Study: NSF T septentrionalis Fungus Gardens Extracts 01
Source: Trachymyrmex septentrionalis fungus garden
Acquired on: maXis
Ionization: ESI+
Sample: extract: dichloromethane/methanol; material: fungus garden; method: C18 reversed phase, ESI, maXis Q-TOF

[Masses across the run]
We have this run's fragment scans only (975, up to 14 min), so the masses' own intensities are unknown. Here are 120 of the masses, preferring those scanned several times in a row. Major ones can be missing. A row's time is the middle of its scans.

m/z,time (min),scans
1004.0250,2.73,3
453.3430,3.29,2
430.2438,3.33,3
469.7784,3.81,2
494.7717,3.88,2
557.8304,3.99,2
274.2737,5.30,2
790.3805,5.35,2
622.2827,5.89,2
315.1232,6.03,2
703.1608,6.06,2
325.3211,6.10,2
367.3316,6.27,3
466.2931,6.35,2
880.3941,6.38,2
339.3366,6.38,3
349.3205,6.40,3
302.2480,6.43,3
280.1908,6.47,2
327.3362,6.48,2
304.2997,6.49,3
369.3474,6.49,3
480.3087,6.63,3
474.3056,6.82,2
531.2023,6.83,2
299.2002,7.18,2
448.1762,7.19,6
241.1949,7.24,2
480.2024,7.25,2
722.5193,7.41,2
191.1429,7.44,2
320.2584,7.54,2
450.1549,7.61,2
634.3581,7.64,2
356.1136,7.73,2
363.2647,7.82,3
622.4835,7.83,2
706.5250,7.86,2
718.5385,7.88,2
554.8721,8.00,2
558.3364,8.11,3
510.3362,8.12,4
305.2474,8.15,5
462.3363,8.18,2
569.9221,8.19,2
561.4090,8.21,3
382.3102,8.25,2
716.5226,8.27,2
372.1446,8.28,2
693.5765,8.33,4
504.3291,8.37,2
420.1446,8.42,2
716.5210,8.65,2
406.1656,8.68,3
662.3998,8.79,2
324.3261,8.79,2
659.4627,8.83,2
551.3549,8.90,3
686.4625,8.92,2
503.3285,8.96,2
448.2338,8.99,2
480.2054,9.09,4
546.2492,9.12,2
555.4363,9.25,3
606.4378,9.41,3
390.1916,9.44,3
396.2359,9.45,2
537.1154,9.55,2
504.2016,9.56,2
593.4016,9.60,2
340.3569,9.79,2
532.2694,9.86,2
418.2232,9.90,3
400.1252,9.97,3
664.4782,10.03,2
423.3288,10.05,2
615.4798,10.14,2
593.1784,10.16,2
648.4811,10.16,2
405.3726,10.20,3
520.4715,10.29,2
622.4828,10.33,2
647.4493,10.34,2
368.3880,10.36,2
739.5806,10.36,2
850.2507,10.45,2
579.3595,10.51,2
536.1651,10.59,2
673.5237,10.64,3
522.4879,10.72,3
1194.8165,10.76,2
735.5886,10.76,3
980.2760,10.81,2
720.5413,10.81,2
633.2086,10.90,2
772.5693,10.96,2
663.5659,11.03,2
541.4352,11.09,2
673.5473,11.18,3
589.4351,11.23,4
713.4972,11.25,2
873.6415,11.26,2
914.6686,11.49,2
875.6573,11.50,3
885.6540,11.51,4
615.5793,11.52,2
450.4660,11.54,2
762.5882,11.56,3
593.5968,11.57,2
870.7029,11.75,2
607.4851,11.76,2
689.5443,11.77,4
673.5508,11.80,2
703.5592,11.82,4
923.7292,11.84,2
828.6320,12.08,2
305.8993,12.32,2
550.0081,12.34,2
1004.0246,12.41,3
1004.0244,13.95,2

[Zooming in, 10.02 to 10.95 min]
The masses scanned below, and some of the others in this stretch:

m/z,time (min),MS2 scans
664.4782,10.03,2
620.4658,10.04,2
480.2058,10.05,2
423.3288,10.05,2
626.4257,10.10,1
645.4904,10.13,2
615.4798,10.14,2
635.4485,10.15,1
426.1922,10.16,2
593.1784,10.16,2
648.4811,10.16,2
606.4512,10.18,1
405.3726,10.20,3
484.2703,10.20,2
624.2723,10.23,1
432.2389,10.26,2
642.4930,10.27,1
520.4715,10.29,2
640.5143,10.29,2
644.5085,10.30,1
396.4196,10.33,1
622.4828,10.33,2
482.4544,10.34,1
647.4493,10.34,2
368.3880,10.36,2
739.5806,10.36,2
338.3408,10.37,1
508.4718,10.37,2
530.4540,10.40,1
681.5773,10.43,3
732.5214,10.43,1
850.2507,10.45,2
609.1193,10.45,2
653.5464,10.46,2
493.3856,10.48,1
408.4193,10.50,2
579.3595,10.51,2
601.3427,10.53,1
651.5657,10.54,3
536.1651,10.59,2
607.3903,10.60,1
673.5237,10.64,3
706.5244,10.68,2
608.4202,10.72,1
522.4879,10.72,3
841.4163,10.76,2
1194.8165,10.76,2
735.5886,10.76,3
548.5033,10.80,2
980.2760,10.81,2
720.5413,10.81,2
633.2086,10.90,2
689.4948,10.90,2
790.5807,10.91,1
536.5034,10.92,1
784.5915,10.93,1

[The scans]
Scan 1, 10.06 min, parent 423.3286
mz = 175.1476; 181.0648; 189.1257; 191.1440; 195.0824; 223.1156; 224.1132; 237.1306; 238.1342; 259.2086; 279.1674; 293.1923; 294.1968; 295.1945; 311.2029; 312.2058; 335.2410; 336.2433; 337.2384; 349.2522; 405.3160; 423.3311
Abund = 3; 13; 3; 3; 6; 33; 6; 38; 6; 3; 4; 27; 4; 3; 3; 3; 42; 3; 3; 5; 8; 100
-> Formula candidates: C26H47O2S+ 0.85. Under C26H47O2S+: assigned ions: 335.2410 C21H35OS+, 311.2029 C18H31O2S+, 293.1923 C18H29OS+, 259.2086 C15H31OS+, 237.1306 C14H21OS+, 223.1156 C13H19OS+, 175.1476 C13H19+.

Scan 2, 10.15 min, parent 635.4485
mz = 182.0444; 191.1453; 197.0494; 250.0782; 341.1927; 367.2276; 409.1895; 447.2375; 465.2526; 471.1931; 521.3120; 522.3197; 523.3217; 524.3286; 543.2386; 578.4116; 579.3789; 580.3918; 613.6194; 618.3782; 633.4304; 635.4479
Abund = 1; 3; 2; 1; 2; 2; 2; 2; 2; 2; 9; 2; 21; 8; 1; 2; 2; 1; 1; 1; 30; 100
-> Best ion formula, uncertain: C35H64NaO8+. Another ion of the same compound would help confirm this.

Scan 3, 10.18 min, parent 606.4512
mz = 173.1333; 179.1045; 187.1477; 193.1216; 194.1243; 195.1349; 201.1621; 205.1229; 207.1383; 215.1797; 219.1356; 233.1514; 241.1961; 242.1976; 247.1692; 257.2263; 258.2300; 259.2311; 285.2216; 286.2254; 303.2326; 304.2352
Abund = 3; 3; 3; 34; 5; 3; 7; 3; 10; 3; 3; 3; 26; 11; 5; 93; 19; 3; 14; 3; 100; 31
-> Best ion formula, uncertain: C39H60NO4+. This scan alone may not settle the call.
Fragment ions: 303.2326 C20H31O2+; 285.2216 C20H29O+; 257.2263 C19H29+; 247.1692 C16H23O2+; 207.1383 C13H19O2+; 193.1216 C12H17O2+

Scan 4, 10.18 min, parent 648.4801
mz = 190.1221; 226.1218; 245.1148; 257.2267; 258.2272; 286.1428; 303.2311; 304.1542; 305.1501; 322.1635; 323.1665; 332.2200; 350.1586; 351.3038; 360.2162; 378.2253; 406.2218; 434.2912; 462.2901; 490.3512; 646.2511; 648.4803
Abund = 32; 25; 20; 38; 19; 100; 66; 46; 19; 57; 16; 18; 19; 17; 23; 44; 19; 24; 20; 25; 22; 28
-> Formula candidates: C38H66NO7+ 0.12.

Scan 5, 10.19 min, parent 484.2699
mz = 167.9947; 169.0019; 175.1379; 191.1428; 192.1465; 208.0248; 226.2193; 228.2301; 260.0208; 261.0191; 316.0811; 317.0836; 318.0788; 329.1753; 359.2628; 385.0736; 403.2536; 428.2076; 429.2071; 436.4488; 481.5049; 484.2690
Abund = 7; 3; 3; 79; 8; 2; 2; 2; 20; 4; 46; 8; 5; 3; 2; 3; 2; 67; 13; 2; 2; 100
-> Likely formula C29H33N5O2 ([M+H]+, ion C29H34N5O2+). This scan alone may not settle the call.
Fragment ions: 484.2690 C29H34N5O2+ precursor; 428.2076 C25H26N5O2+ (C4H8 lost); 316.0811 C17H10N5O2+; 191.1428 C13H19O+

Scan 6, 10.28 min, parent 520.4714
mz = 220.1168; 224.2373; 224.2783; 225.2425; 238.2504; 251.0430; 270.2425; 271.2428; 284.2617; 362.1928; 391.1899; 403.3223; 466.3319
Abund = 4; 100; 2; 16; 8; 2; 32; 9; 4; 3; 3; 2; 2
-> Formula candidates: C33H62NO3+ 0.73. Top candidate: [M+H]+ of C33H61NO3. Under C33H62NO3+: peaks explained: 271.2428 C20H31+, 270.2425 C16H32NO2+, 224.2373 C15H30N+.

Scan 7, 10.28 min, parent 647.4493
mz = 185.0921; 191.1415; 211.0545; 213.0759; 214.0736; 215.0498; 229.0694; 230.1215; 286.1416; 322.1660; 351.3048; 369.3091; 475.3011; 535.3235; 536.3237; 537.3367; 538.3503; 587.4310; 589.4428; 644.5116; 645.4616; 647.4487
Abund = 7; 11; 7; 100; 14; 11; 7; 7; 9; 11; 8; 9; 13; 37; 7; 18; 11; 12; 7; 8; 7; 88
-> Best ion formula, uncertain: C36H64NaO8+. This scan alone may not settle the call.
Fragment ions: 647.4487 C36H64NaO8+ precursor; 587.4310 C36H59O6+; 537.3367 C28H50NaO8+; 535.3235 C28H48NaO8+; 475.3011 C26H44NaO6+; 351.3048 C26H39+; 229.0694 C10H13O6+; 213.0759 C10H13O5+

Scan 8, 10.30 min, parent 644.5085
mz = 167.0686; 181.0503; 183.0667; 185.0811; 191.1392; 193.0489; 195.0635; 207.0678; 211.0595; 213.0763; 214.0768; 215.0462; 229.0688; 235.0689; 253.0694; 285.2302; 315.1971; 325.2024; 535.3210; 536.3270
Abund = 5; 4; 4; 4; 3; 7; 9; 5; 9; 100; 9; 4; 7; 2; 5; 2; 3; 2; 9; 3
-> Best ion formula, uncertain: C36H70NO8+. This scan alone may not settle the call.
Fragment ions: 253.0694 C12H13O6+; 213.0763 C10H13O5+; 211.0595 C10H11O5+; 193.0489 C10H9O4+; 185.0811 C9H13O4+; 181.0503 C9H9O4+

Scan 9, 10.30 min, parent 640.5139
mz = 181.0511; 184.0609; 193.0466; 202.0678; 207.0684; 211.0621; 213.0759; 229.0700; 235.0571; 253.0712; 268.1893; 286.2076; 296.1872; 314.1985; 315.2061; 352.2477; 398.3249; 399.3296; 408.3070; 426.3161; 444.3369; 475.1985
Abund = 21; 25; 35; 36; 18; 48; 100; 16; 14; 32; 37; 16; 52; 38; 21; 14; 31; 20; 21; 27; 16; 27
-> Best ion formula, uncertain: C37H70NO7+. This scan alone may not settle the call.

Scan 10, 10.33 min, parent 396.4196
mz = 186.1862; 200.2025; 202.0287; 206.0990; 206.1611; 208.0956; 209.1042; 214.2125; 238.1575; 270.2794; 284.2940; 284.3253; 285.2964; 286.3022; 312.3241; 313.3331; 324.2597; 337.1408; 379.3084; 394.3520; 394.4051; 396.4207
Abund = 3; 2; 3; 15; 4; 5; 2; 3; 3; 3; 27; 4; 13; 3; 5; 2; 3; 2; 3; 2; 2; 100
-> Likely formula C26H53NO ([M+H]+, ion C26H54NO+).

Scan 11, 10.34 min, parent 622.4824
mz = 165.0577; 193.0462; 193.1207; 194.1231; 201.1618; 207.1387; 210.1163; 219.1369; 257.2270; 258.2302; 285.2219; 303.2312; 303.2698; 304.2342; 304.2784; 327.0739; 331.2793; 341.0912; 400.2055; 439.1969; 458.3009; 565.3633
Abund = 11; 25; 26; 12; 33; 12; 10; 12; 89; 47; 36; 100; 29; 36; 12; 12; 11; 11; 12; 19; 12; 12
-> Best ion formula, uncertain: C40H64NO4+.

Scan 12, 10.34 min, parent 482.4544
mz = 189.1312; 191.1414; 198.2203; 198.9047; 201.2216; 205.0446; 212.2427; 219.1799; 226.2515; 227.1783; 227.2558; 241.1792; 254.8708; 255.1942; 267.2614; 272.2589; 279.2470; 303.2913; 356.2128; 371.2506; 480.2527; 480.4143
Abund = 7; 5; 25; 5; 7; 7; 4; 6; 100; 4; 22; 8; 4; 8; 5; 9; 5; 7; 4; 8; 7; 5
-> Best ion formula, uncertain: C30H60NO3+. This scan alone may not settle the call.

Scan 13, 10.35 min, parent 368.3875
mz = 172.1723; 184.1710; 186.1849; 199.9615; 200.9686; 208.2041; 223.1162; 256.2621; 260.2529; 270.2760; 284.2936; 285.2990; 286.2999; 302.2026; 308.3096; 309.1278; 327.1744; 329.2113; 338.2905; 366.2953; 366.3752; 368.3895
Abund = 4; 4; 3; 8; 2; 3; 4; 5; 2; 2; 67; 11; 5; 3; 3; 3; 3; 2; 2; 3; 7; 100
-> Likely formula C24H49NO ([M+H]+, ion C24H50NO+). This scan alone may not settle the call.
Fragment ions: 368.3895 C24H50NO+ precursor; 284.2936 C18H38NO+ (C6H12 lost); 256.2621 C16H34NO+

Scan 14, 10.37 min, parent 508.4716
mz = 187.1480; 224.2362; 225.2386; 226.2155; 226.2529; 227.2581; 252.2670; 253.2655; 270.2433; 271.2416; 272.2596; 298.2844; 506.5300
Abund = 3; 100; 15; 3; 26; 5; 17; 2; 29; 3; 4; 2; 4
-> Best ion formula, uncertain: C32H62NO3+.
Fragment ions: 270.2433 C16H32NO2+; 226.2529 C15H32N+; 224.2362 C15H30N+
Ranked candidates for C32H63NO4 [M+H-H2O]+: 0.16 CCCCCCCCCCCCCCCC(=O)NC(C(=O)O)C(O)CCCCCCCCCCCCC (in silico); 0.84 something else

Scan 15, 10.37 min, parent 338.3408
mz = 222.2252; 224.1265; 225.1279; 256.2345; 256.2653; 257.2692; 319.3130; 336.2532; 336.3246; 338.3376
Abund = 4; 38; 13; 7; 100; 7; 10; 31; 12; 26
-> Composition C22H44NO+; not identified further. This scan alone may not settle the call.

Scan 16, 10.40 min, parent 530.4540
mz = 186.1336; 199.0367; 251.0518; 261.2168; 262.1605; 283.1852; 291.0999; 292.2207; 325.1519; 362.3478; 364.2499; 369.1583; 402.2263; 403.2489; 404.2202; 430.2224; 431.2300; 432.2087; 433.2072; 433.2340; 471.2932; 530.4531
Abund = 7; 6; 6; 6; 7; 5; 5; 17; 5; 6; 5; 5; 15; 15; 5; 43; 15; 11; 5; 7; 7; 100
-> Best ion formula, uncertain: C32H61NNaO3+. Another ion of the same compound would help confirm this.

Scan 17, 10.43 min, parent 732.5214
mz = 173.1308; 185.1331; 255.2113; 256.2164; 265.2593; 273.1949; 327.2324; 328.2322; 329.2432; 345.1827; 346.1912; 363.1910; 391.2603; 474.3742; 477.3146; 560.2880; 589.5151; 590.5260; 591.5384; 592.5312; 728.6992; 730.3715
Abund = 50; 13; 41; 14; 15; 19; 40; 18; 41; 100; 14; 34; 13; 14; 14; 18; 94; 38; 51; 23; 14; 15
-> Best ion formula, uncertain: C46H70NO6+. This scan alone may not settle the call.

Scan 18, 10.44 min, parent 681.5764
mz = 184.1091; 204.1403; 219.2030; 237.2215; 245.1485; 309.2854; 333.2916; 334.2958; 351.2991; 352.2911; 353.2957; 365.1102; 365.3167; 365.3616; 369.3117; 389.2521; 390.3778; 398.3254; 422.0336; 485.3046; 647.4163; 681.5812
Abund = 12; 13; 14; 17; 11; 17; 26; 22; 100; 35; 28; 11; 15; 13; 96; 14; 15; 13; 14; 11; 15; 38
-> Best ion formula, uncertain: C40H77N2O6+.
Fragment ions: 681.5812 C40H77N2O6+ precursor; 398.3254 C23H44NO4+; 369.3117 C21H41N2O3+; 365.3167 C22H41N2O2+; 353.2957 C24H37N2+; 351.2991 C21H39N2O2+; 334.2958 C18H40NO4+; 245.1485 C11H21N2O4+; 237.2215 C16H29O+
Ranked candidates for C40H76N2O6 [M+H]+: 0.19 CCCCCCCCCCCCCC(CC(=O)NC(CCCN)C(=O)O)OC(=O)C(O)CCCCCCCCC1CC1CCCCCC; 0.04 CCCCCCCCCCCCCC(CC(=O)NC(CCCN)C(=O)O)OC(=O)CC(O)CCCCCCCC1CC1CCCCCC; 0.77 something else

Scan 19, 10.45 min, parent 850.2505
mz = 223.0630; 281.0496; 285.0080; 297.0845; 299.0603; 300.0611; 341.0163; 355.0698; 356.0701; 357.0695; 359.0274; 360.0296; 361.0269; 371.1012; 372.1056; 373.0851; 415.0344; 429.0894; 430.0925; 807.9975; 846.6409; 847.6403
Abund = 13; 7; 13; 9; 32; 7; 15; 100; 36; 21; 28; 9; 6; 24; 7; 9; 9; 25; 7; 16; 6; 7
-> Reads as siloxane background ion.

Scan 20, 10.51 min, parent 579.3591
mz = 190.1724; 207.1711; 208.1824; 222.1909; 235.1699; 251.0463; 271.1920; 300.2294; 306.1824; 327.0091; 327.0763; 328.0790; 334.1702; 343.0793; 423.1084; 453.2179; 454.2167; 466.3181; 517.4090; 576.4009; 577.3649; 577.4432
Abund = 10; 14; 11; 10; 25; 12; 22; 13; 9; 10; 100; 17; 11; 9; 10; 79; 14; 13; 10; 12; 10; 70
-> Best ion formula, uncertain: C36H52O4P+.
Fragment ions: 466.3181 C27H47O4P+•; 453.2179 C27H34O4P+; 334.1702 C19H27O3P+•; 327.0763 C18H16O4P+; 251.0463 C12H12O4P+
Ranked candidates for C36H51O4P [M+H]+: 0.19 bis(2-nonylphenyl) phenyl phosphate, CCCCCCCCCc1ccccc1OP(=O)(Oc1ccccc1)Oc1ccccc1CCCCCCCCC; 0.10 bis(4-nonylphenyl) phenyl phosphate, CCCCCCCCCc1ccc(OP(=O)(Oc2ccccc2)Oc2ccc(CCCCCCCCC)cc2)cc1; 0.71 something else

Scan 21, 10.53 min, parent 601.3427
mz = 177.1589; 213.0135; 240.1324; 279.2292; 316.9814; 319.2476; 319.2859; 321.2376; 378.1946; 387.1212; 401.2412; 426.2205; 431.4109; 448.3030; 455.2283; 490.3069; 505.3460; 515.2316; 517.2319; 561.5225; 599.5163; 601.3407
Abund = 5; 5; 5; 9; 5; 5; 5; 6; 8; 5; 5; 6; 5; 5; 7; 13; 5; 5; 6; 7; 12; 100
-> Best ion formula, uncertain: C36H51NaO4P+. Another ion of the same compound would help confirm this.

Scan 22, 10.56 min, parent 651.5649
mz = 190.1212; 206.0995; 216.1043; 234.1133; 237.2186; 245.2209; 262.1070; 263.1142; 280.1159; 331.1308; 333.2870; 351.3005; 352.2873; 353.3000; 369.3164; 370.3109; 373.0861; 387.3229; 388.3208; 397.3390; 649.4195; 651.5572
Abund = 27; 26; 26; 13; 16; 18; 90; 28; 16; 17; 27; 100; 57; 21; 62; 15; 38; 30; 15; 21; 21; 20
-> Composition C39H75N2O5+; not identified further. This scan alone may not settle the call.

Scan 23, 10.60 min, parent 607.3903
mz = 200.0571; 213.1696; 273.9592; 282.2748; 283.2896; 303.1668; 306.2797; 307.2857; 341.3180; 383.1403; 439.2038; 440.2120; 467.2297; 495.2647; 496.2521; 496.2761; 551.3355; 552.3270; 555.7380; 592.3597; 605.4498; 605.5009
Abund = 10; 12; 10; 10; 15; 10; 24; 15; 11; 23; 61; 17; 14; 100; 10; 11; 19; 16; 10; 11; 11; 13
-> Best ion formula, uncertain: C38H56O4P+.
Fragment ions: 495.2647 C30H40O4P+; 440.2120 C26H33O4P+•; 439.2038 C26H32O4P+; 383.1403 C22H24O4P+

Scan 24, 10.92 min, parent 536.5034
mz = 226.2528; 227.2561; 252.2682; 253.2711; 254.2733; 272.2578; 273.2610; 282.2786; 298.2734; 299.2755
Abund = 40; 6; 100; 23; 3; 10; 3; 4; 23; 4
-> Composition C34H66NO3+; not identified further.
Fragment ions: 298.2734 C18H36NO2+; 272.2578 C16H34NO2+; 252.2682 C17H34N+; 226.2528 C15H32N+
Ranked candidates for C34H65NO3 [M+H]+: 0.28 2-(hexadecanoylamino)octadec-4-enoic acid, CCCCCCCCCCCCCC=CCC(NC(=O)CCCCCCCCCCCCCCC)C(=O)O; 0.04 N-[(1E,3E)-1,2-dihydroxyoctadeca-1,3-dienyl]hexadecanamide, CCCCCCCCCCCCCCC=CC(O)=C(O)NC(=O)CCCCCCCCCCCCCCC; 0.03 CCCCCCCCC=CCCCCCCCC(=O)NC(CCCCCCCCCCCCCC)C(=O)O (in silico); 0.65 something else

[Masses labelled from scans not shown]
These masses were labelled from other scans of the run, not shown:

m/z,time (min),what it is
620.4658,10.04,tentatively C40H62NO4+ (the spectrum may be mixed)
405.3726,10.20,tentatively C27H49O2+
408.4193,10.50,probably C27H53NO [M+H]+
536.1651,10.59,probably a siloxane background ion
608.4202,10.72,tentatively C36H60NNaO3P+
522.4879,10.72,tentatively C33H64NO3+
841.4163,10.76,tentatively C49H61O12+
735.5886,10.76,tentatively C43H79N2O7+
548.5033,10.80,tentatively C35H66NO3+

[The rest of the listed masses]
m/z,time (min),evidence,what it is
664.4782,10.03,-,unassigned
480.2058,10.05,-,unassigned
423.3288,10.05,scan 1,unassigned
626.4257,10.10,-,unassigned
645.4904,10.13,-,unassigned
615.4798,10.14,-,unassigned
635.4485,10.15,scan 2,tentatively C35H64NaO8+
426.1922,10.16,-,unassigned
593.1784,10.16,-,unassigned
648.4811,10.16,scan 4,unassigned
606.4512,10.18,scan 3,tentatively C39H60NO4+
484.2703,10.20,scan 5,probably C29H33N5O2 [M+H]+
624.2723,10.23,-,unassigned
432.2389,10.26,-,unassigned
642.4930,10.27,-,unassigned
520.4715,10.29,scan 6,unassigned
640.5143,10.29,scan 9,tentatively C37H70NO7+
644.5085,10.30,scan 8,tentatively C36H70NO8+
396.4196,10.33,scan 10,probably C26H53NO [M+H]+
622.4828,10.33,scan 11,tentatively C40H64NO4+
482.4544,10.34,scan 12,tentatively C30H60NO3+
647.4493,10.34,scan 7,tentatively C36H64NaO8+
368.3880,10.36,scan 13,probably C24H49NO [M+H]+
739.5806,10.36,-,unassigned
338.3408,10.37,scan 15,probably C22H44NO+
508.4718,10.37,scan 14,tentatively C32H62NO3+
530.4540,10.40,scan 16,tentatively C32H61NNaO3+
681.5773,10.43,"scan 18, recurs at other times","tentatively C40H77N2O6+ (perhaps background, or a peak's tail)"
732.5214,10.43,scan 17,tentatively C46H70NO6+
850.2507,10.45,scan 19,probably a siloxane background ion
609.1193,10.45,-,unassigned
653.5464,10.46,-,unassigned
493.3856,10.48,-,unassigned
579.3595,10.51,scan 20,tentatively C36H52O4P+
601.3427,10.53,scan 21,tentatively C36H51NaO4P+
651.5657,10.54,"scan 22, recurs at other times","probably C39H75N2O5+ (perhaps background, or a peak's tail)"
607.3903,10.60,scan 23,tentatively C38H56O4P+
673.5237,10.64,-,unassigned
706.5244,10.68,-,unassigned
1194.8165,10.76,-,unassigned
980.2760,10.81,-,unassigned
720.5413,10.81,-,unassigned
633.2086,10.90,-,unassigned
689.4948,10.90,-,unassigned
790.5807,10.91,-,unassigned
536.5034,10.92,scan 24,C34H66NO3+
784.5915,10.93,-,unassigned